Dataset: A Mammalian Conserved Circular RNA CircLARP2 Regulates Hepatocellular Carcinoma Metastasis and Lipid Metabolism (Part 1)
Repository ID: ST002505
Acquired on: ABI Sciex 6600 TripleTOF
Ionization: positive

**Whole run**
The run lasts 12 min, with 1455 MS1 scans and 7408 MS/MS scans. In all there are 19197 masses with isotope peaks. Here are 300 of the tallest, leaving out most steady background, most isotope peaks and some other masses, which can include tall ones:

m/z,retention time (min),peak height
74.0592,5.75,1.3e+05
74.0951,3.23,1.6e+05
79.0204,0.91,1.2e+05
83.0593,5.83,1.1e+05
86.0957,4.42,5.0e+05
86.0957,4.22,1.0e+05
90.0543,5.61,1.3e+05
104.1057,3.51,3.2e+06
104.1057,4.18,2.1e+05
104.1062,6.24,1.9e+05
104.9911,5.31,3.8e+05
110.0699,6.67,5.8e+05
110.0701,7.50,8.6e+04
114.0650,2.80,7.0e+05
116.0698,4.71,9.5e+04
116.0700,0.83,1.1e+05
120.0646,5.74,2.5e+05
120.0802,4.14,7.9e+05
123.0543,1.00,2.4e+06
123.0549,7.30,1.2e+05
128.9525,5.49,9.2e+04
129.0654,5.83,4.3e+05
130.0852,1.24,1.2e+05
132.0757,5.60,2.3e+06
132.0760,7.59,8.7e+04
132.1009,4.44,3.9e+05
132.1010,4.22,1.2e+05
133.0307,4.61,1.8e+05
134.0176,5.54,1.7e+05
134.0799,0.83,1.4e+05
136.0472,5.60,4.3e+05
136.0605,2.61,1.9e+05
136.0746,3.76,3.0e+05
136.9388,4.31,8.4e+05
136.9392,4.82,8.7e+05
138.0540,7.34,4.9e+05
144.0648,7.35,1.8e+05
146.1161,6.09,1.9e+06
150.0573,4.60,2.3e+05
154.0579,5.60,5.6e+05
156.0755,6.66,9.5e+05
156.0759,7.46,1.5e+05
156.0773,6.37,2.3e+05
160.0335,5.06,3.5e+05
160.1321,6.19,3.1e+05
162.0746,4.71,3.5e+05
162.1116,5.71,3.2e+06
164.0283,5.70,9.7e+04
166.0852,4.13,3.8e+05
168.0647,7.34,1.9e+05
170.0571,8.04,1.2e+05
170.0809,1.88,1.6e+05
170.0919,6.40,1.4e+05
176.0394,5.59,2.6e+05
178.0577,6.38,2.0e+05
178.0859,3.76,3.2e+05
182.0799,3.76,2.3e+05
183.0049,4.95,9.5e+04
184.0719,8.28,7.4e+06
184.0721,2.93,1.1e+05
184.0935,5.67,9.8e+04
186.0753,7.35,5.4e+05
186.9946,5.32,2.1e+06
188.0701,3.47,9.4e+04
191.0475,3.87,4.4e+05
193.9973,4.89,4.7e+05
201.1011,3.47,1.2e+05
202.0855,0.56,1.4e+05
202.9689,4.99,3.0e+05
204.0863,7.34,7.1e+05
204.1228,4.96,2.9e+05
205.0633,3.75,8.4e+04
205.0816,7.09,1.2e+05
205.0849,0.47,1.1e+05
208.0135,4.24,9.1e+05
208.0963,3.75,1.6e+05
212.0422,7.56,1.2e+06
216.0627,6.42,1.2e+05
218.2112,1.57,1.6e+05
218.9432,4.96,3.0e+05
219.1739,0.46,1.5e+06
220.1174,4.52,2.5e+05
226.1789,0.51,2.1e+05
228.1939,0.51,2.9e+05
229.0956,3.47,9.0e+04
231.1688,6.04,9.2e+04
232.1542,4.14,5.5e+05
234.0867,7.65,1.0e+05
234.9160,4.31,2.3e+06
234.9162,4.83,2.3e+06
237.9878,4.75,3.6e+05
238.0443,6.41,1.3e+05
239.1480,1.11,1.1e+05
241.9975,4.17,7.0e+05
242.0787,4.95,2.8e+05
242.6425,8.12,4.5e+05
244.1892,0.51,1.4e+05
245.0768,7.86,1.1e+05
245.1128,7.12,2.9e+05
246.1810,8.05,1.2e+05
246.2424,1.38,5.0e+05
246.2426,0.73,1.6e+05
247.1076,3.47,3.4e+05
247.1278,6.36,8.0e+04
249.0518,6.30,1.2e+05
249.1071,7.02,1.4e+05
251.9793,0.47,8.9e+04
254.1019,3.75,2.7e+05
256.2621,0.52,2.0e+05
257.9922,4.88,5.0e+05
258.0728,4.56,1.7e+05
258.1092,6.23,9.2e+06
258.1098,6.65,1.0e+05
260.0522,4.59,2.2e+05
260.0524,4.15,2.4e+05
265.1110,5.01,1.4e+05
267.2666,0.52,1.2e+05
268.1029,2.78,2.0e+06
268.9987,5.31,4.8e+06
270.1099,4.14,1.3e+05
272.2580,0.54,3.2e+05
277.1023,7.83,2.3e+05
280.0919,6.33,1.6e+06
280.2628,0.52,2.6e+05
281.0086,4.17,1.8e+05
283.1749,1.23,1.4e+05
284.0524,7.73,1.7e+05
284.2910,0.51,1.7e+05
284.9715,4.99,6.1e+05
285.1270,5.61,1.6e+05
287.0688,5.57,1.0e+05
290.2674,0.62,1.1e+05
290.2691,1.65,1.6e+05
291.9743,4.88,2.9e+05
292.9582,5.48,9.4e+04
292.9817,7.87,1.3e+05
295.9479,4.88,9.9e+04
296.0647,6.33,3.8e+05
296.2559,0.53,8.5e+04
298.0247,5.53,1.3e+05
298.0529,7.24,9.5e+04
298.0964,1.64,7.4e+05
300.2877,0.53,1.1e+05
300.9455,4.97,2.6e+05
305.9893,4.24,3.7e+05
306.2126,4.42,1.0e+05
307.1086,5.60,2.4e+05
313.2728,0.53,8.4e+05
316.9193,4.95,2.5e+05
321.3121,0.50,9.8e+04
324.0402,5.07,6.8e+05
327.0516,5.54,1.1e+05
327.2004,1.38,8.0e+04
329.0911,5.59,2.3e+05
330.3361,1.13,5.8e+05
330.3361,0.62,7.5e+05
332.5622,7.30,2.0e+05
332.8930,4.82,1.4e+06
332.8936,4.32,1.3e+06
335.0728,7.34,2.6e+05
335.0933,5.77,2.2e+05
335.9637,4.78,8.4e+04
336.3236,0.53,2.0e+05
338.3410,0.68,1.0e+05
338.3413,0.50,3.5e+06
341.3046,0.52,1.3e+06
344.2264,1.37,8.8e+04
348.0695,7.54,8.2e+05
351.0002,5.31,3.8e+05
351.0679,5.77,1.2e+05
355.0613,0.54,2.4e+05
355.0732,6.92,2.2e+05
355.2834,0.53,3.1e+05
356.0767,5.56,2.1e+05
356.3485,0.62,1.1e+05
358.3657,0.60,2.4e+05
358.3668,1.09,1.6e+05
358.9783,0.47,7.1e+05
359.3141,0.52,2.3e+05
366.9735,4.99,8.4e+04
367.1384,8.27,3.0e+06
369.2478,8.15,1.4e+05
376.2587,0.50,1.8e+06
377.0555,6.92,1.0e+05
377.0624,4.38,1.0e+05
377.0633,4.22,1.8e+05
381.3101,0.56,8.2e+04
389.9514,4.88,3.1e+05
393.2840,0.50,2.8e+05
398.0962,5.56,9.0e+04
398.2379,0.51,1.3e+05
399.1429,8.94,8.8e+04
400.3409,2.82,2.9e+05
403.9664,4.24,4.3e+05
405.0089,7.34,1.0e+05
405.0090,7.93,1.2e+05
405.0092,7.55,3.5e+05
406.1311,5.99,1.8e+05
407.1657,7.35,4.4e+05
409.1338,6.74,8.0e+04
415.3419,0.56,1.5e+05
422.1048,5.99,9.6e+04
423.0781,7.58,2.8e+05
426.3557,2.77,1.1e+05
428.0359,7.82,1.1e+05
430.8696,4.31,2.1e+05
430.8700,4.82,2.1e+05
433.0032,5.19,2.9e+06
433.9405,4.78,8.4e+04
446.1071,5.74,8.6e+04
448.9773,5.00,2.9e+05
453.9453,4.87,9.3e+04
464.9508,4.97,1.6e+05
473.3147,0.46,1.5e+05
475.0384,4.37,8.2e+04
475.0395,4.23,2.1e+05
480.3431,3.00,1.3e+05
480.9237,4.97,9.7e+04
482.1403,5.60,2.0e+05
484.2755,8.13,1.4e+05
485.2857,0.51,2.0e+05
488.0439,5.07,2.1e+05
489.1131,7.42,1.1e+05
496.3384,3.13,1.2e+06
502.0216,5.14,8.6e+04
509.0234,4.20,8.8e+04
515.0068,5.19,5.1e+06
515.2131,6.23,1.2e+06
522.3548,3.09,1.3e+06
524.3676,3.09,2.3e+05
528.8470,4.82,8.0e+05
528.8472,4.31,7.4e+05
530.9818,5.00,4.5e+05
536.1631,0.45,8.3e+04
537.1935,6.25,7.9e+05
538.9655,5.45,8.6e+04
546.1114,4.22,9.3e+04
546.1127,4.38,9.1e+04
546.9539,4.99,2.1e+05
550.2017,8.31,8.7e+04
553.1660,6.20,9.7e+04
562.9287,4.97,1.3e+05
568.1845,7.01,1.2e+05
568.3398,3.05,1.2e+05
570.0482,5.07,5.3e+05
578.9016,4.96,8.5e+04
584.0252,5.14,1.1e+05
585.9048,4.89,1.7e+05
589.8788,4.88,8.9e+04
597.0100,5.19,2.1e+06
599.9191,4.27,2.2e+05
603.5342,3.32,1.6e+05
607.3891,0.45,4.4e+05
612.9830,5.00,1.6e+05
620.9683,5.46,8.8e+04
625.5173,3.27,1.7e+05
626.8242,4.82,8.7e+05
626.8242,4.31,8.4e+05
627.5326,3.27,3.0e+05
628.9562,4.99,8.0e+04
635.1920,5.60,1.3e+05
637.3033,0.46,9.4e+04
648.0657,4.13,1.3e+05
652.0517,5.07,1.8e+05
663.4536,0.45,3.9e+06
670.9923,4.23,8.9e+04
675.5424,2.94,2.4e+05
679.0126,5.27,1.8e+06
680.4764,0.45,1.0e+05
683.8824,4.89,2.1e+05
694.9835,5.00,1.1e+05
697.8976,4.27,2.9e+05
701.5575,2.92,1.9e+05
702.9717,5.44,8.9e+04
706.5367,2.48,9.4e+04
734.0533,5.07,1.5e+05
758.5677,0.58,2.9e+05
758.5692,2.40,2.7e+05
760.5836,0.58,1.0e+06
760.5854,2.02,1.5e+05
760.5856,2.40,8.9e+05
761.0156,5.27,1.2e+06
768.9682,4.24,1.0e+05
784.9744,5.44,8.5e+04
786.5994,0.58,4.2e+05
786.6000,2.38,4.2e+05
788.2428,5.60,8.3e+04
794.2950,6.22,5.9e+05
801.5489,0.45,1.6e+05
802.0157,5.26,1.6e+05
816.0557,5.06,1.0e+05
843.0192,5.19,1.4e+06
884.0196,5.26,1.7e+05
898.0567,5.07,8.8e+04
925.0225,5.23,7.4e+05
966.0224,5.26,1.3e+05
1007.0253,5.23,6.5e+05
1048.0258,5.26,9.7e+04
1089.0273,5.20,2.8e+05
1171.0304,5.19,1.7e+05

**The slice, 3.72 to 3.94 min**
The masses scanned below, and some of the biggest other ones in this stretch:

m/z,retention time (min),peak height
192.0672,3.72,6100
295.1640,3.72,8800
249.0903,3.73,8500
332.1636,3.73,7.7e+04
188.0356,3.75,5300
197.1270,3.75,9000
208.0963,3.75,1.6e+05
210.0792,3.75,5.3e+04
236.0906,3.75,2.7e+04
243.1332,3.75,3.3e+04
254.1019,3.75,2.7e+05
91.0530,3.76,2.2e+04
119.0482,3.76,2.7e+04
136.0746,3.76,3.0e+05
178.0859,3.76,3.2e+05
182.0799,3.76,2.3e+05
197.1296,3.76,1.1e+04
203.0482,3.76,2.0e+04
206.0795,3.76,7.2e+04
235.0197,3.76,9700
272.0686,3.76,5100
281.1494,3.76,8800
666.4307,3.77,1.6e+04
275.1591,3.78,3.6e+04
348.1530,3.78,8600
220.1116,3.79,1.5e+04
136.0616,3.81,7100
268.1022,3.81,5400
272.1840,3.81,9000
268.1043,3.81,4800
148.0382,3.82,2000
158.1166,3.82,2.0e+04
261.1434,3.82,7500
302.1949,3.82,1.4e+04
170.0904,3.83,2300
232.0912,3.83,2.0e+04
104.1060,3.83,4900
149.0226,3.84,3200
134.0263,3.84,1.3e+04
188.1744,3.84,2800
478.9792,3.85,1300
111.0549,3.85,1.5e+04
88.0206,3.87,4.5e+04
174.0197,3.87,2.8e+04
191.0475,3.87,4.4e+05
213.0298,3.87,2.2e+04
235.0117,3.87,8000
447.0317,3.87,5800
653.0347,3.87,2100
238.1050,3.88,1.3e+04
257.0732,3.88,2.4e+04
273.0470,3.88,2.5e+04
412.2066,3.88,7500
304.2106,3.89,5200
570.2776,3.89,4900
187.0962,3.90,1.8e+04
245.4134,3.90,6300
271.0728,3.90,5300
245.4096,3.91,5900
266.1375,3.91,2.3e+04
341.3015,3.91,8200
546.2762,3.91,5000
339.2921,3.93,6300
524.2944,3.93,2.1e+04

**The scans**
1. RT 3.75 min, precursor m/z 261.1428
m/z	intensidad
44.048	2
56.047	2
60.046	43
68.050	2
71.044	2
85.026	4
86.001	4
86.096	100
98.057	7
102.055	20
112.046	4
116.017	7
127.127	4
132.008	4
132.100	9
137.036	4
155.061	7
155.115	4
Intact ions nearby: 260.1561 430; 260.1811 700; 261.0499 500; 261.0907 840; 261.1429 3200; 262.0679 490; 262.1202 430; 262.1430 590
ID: C11H21N2O5+; most likely C11H20N2O5 as [M+H]+. No structure assigned. Estimated probability 0.76.
Peak formulas, by exact mass:
  86.096 C5H12N+
  102.055 C4H8NO2+
  132.100 C6H14NO2+

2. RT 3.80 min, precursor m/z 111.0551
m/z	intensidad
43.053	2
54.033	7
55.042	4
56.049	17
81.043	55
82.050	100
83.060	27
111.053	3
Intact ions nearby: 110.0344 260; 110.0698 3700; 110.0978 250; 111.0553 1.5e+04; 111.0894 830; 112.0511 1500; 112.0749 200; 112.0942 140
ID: Tentative composition C5H7N2O+. The call may need more than this one scan. Some main peaks are unassigned, so the spectrum may be mixed.

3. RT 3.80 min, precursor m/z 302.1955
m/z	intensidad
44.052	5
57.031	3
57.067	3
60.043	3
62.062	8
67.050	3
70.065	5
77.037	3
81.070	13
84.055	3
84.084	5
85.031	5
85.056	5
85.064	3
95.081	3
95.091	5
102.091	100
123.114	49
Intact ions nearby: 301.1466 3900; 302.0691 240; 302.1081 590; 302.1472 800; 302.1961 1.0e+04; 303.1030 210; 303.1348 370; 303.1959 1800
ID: C15H28NO5+; most likely C15H27NO5 as [M+H]+. No structure assigned. A better scan would help confirm this. Estimated probability 0.81.
Chance of each structure for C15H27NO5 [M+H]+:
  CC1(C)CC(O)CC(C)(C)N1CCOC(=O)CCC(=O)O: 21%
  CC1(C)CC(OC(=O)CCC(=O)O)CC(C)(C)N1CCO: 15%
  something else: 64%
Peak formulas, by exact mass:
  70.065 C4H8N+
  81.070 C6H9+
  102.091 C5H12NO+

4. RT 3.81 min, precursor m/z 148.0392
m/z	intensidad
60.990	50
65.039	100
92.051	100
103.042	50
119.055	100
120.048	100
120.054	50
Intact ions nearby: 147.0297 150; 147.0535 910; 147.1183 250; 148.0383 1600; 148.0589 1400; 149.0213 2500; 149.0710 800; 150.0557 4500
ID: C8H6NO2+; most likely C8H5NO2 as [M+H]+. No structure assigned. The spectrum may be mixed.

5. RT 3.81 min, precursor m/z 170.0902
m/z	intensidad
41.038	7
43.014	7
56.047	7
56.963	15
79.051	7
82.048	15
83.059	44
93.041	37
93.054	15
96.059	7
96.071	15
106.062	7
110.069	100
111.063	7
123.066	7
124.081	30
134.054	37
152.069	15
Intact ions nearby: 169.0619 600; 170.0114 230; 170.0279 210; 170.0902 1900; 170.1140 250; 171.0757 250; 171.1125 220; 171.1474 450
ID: Losses from the precursor: C2H4O2 to 110.069. Fragments with one fitting formula: 93.054 C3H9O3+, 41.038 C3H5+.

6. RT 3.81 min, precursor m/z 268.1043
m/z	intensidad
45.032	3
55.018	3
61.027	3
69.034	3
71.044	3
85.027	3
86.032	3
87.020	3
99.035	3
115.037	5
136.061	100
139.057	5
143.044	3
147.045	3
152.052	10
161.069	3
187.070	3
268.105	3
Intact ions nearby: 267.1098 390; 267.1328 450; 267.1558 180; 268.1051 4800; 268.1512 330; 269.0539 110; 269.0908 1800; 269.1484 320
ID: Tentatively Adenosine, Nc1ncnc2c1ncn2C1OC(CO)C(O)C1O (C10H13N5O4, [M+H]+). Estimated probability 0.60.
Chance of each structure for C10H13N5O4 [M+H]+:
  Adenosine, Nc1ncnc2c1ncn2C1OC(CO)C(O)C1O: 60%
  something else: 40%

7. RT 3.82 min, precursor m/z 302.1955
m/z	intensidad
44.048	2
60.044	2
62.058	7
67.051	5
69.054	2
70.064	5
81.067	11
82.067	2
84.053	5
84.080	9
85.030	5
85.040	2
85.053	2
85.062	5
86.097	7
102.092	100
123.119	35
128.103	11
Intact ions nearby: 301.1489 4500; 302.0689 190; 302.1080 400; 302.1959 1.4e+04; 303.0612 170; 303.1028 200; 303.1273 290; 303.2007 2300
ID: C15H28NO5+; most likely C15H27NO5 as [M+H]+. No structure assigned. A better scan would help confirm this. Estimated probability 0.81.
Chance of each structure for C15H27NO5 [M+H]+:
  CC1(C)CC(O)CC(C)(C)N1CCOC(=O)CCC(=O)O: 21%
  CC1(C)CC(OC(=O)CCC(=O)O)CC(C)(C)N1CCO: 15%
  something else: 64%
Peak formulas, by exact mass:
  70.064 C4H8N+
  84.080 C5H10N+
  86.097 C5H12N+
  102.092 C5H12NO+

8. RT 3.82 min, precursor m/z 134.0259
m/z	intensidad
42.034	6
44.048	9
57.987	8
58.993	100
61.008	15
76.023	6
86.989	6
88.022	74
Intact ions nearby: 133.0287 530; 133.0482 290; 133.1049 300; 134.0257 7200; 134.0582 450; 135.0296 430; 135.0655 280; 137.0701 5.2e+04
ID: [M+H]+ of Thiazolidine-4-carboxylic acid (C4H7NO2S); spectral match. O=C(O)C1CSCN1.
Peak formulas, by exact mass:
  42.034 C2H4N+ (loss of C2H4O2S)
  76.023 C2H6NS+ (loss of C2H2O2)
  86.989 C3H3OS+ (loss of CH5NO)
  88.022 C3H6NS+ (loss of CH2O2)

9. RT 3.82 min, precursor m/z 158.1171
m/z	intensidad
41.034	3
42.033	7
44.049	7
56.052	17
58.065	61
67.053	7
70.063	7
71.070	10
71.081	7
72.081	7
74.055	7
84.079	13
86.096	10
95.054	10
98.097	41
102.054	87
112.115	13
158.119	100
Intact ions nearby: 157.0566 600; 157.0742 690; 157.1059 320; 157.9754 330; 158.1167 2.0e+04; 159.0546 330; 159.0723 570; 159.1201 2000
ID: Losses from the precursor: C4H8 to 102.054, C2H4O2 to 98.097. Formula candidates: C8H16NO2+, score 0.78. The first would be C8H15NO2 as [M+H]+. If C8H16NO2+: assigned ions: 102.054 C4H8NO2+, 98.097 C6H12N+, 86.096 C5H12N+, 72.081 C4H10N+, 67.053 C5H7+, 58.065 C3H8N+, 44.049 C2H6N+, 42.033 C2H4N+.

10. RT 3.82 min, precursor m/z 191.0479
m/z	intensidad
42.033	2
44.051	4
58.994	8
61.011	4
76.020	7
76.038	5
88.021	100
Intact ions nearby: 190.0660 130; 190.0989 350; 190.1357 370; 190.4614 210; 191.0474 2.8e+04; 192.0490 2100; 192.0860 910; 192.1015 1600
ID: Ion formula C6H11N2O3S+; adduct and structure open. Estimated probability 1.00.
Peak formulas, by exact mass:
  58.994 C2H3S+
  61.011 C2H5S+
  76.020 C2H6NS+
  76.038 C2H6NO2+
  88.021 C3H6NS+

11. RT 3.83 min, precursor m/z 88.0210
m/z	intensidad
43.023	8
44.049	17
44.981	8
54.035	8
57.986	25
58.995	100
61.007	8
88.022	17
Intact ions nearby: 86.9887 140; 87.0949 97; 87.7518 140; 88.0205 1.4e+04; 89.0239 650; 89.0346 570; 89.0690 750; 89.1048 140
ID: Comes out with scan 10, whose fragments include this mass, so it may be a piece formed before the scan. Without that clue: Ion formula C3H6NS+; adduct and structure open. Estimated probability 0.97.
Peak formulas, by exact mass:
  44.049 C2H6N+ (loss of CS)
  54.035 C3H4N+ (loss of H2S)
  58.995 C2H3S+ (loss of CH3N)
  88.022 C3H6NS+ precursor

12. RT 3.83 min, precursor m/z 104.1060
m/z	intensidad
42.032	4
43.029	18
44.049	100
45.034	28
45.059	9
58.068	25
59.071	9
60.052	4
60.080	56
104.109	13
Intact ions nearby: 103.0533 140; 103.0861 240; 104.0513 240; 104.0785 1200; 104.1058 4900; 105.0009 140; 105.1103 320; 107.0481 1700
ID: Choline, C5H14NO, [M]+, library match (level 2). SMILES C[N+](C)(C)CCO.
Peak formulas, by exact mass:
  42.032 C2H4N+
  44.049 C2H6N+ (loss of C3H8O)
  45.034 C2H5O+ (loss of C3H9N)
  60.080 C3H10N+ protonated trimethylamine

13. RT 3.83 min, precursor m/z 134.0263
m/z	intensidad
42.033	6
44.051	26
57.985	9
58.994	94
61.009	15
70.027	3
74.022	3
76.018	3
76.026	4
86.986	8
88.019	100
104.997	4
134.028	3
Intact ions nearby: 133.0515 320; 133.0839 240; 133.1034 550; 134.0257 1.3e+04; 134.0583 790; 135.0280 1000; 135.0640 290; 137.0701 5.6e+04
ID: [M+H]+ of Thiazolidine-4-carboxylic acid (C4H7NO2S); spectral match. O=C(O)C1CSCN1. Belongs to Organic acids and derivatives > Carboxylic acids and derivatives.
Peak formulas, by exact mass:
  42.033 C2H4N+ (loss of C2H4O2S)
  58.994 C2H3S+ (loss of C2H5NO2)
  134.028 C4H8NO2S+ precursor

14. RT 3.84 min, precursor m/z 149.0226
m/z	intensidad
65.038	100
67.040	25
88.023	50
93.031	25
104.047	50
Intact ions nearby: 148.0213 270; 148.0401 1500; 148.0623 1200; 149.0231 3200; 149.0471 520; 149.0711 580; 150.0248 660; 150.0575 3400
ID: Tentative composition C8H5O3+. Some main peaks are unassigned, so the spectrum may be mixed.

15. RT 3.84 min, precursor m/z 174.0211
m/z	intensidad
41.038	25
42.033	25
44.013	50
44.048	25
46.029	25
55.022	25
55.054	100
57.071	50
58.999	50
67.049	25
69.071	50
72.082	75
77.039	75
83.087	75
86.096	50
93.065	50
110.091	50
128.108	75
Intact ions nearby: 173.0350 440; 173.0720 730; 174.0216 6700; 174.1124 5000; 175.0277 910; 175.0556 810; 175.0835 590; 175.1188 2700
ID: Ion formula C6H8NO3S+; adduct and structure open. Another ion of the same compound would help confirm this. Some main peaks are unassigned, so the spectrum may be mixed.

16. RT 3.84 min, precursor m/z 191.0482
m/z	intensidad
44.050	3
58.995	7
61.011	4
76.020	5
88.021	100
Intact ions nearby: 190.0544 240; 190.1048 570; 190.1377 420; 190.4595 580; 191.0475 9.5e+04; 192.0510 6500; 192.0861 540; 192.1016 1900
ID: Ion formula C6H11N2O3S+; adduct and structure open. Estimated probability 1.00. Likely class: Carboxylic acids and derivatives.
Peak formulas, by exact mass:
  58.995 C2H3S+
  76.020 C2H6NS+
  88.021 C3H6NS+

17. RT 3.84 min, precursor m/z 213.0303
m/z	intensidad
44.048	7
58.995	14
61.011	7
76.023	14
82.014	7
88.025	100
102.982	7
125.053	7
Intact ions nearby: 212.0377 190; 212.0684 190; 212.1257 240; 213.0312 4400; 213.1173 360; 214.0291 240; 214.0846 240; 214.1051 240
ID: Appears at about the same time as scan 10, and the two masses fit one molecule, C6H10N2O3S, as [M+H]+ there and [M+Na]+ here. The ion is then C6H10N2NaO3S+.

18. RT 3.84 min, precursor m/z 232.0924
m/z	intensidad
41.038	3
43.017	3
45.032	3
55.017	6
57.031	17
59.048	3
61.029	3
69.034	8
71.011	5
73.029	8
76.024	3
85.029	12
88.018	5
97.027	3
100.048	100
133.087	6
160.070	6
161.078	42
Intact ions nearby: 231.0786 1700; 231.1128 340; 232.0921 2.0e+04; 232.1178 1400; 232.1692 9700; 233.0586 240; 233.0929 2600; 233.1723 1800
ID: Tentative composition C8H14N3O5+.

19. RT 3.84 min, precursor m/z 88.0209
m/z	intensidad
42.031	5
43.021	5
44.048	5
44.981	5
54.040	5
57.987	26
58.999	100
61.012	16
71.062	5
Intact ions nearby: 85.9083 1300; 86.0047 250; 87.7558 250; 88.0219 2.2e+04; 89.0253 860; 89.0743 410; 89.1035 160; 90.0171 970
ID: Comes out with scan 10, which has this ion among its fragments, so it may be a piece broken off in the ion source. Going by this scan only: Ion formula C3H6NS+; adduct and structure open. Possibly formed in the source. Some main peaks are unassigned, so the spectrum may be mixed.

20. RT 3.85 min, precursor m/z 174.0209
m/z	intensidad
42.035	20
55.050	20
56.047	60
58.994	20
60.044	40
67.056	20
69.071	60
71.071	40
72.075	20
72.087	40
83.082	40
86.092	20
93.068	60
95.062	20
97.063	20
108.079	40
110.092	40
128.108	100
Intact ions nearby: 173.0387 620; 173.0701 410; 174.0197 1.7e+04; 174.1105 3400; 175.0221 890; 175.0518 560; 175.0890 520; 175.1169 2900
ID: Ion formula C6H8NO3S+; adduct and structure open. Another ion of the same compound would help confirm this. Some main peaks are unassigned, so the spectrum may be mixed.

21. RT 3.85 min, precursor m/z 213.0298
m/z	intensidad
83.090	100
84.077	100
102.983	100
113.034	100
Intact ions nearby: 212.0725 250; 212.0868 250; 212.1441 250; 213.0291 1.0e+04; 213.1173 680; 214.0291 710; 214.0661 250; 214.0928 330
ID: Comes out with scan 10, and the two masses fit one molecule, C6H10N2O3S, as [M+H]+ there and [M+Na]+ here. The ion is then C6H10N2NaO3S+.
Peak formulas, by exact mass:
  113.034 C4H5N2O2+ (loss of C2H5NaOS)

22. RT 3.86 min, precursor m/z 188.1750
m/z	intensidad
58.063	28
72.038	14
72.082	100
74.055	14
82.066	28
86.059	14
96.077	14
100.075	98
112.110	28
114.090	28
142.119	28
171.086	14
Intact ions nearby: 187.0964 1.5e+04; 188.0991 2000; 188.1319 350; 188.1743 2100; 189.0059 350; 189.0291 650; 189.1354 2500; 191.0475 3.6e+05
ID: Likely N1-Acetylspermidine, CC(=O)NCCCNCCCCN or a close isomer (C9H21N3O, [M+H]+). Estimated probability 0.71. The spectrum may be mixed.
Chance of each structure for C9H21N3O [M+H]+:
  N1-Acetylspermidine, CC(=O)NCCCNCCCCN: 29%
  N8-Acetylspermidine, CC(=O)NCCCCNCCCN: 3%
  something else: 68%
Peak formulas, by exact mass:
  72.082 C4H10N+
  82.066 C5H8N+
  86.059 C4H8NO+
  100.075 C5H10NO+ (loss of C4H12N2)
  114.090 C6H12NO+ (loss of C3H10N2)

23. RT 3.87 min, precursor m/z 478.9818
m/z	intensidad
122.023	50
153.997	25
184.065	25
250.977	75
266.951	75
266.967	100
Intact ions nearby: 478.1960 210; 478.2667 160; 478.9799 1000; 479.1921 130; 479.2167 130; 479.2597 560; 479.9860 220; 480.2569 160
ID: Likely inorganic or metal-containing ion. Estimated probability 0.65.

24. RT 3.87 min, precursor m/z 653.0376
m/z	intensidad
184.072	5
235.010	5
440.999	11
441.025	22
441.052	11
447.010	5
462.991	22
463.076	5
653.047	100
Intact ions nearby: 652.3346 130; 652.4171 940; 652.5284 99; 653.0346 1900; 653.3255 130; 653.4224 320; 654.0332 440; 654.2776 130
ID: Formula candidates: C22H22O21P+, score 0.08.

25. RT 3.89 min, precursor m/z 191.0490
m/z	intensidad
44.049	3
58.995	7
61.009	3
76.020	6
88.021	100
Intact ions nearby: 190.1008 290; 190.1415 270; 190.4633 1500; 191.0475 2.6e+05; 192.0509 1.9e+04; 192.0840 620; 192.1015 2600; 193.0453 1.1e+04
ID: Appears at about the same time as scan 21, and together they fit one molecule, C6H10N2O3S, as [M+Na]+ there and [M+H]+ here. The ion is then C6H11N2O3S+.
Chance of each structure for C6H10N2O3S [M+H]+:
  2-[[(4R)-1,3-thiazolidine-4-carbonyl]amino]acetic acid, O=C(O)CNC(=O)C1CSCN1 (in silico): 19%
  something else: 81%
Peak formulas, by exact mass:
  58.995 C2H3S+
  76.020 C2H6NS+
  88.021 C3H6NS+

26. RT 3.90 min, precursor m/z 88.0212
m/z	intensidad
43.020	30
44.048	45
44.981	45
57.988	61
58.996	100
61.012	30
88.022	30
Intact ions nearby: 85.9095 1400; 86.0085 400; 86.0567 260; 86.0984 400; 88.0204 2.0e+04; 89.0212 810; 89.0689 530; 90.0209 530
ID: Elutes with scan 10, whose fragments include this mass, so it may be a piece broken off in the ion source. Going by this scan only: Ion formula C3H6NS+; adduct and structure open. Possibly formed in the source.

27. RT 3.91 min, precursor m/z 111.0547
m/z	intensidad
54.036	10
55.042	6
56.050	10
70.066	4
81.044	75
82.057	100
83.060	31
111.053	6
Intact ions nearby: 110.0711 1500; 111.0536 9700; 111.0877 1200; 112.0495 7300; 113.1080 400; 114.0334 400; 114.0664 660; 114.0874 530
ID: C5H7N2O+; most likely C5H6N2O as [M+H]+. No structure assigned.

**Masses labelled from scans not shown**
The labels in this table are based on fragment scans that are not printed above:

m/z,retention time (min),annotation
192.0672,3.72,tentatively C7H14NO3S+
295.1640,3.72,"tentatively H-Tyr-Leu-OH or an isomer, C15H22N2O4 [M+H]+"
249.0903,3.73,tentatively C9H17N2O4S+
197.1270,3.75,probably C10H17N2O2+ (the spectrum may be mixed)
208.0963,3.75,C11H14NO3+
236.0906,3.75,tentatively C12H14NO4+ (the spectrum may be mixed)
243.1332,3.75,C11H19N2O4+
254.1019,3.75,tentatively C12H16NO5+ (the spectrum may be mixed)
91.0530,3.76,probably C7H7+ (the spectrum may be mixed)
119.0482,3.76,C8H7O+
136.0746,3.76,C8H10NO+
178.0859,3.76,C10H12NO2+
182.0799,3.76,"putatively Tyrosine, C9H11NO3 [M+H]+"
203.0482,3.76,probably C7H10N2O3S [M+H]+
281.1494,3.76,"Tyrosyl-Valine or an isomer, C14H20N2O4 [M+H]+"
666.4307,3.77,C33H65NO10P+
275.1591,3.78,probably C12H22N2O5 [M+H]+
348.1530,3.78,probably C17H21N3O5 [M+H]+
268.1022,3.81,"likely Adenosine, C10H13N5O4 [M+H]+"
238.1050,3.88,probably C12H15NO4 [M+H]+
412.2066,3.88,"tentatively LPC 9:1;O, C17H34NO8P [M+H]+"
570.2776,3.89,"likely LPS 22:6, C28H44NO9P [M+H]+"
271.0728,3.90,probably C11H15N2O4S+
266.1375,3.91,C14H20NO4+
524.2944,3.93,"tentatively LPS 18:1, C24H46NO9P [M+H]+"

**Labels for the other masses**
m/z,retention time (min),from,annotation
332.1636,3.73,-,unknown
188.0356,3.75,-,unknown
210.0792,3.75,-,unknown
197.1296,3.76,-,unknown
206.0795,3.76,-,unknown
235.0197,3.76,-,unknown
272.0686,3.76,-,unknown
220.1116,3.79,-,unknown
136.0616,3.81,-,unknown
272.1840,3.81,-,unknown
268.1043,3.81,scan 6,"tentatively Adenosine, C10H13N5O4 [M+H]+"
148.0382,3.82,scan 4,probably C8H5NO2 [M+H]+ (the spectrum may be mixed)
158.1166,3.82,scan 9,unknown
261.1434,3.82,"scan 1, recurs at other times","probably C11H20N2O5 [M+H]+ (perhaps background, or a peak's tail)"
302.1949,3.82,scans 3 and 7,probably C15H27NO5 [M+H]+
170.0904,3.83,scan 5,unknown
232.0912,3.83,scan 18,tentatively C8H14N3O5+
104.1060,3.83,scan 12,"putatively Choline, C5H14NO [M]+"
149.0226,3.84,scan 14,tentatively C8H5O3+ (the spectrum may be mixed)
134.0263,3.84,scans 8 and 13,"putatively Thiazolidine-4-carboxylic acid, C4H7NO2S [M+H]+"
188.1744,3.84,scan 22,"likely N1-Acetylspermidine or an isomer, C9H21N3O [M+H]+ (the spectrum may be mixed)"
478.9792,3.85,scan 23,probably an inorganic or metal-containing ion
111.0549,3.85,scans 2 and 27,probably C5H6N2O [M+H]+
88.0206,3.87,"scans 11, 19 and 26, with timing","C3H6NS+, probably an in-source fragment of the molecule that gives 191.0475 (C6H10N2O3S)"
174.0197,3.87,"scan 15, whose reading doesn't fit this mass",unknown
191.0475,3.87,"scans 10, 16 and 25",probably C6H10N2O3S [M+H]+
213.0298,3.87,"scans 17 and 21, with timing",probably [M+Na]+ of the molecule that gives 191.0475 (C6H10N2O3S)
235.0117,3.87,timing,probably [M+2Na-H]+ of the molecule that gives 191.0475 (C6H10N2O3S)
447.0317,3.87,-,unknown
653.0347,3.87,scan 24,unknown
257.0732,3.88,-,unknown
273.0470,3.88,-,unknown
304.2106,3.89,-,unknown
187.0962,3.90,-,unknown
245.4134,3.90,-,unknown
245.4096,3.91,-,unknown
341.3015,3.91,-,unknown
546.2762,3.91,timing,probably [M+Na]+ of the molecule that gives 524.2944 (tentatively LPS 18:1)
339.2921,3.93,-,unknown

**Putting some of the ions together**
- At 3.87 min, 4 masses probably come from one molecule, C6H10N2O3S: 191.0475 [M+H]+, 213.0298 [M+Na]+, 235.0117 [M+2Na-H]+ and 88.0206 fragment.
- At 3.93 min, 2 masses probably come from one molecule, tentatively LPS 18:1 (C24H46NO9P): 524.2944 [M+H]+ and 546.2762 [M+Na]+.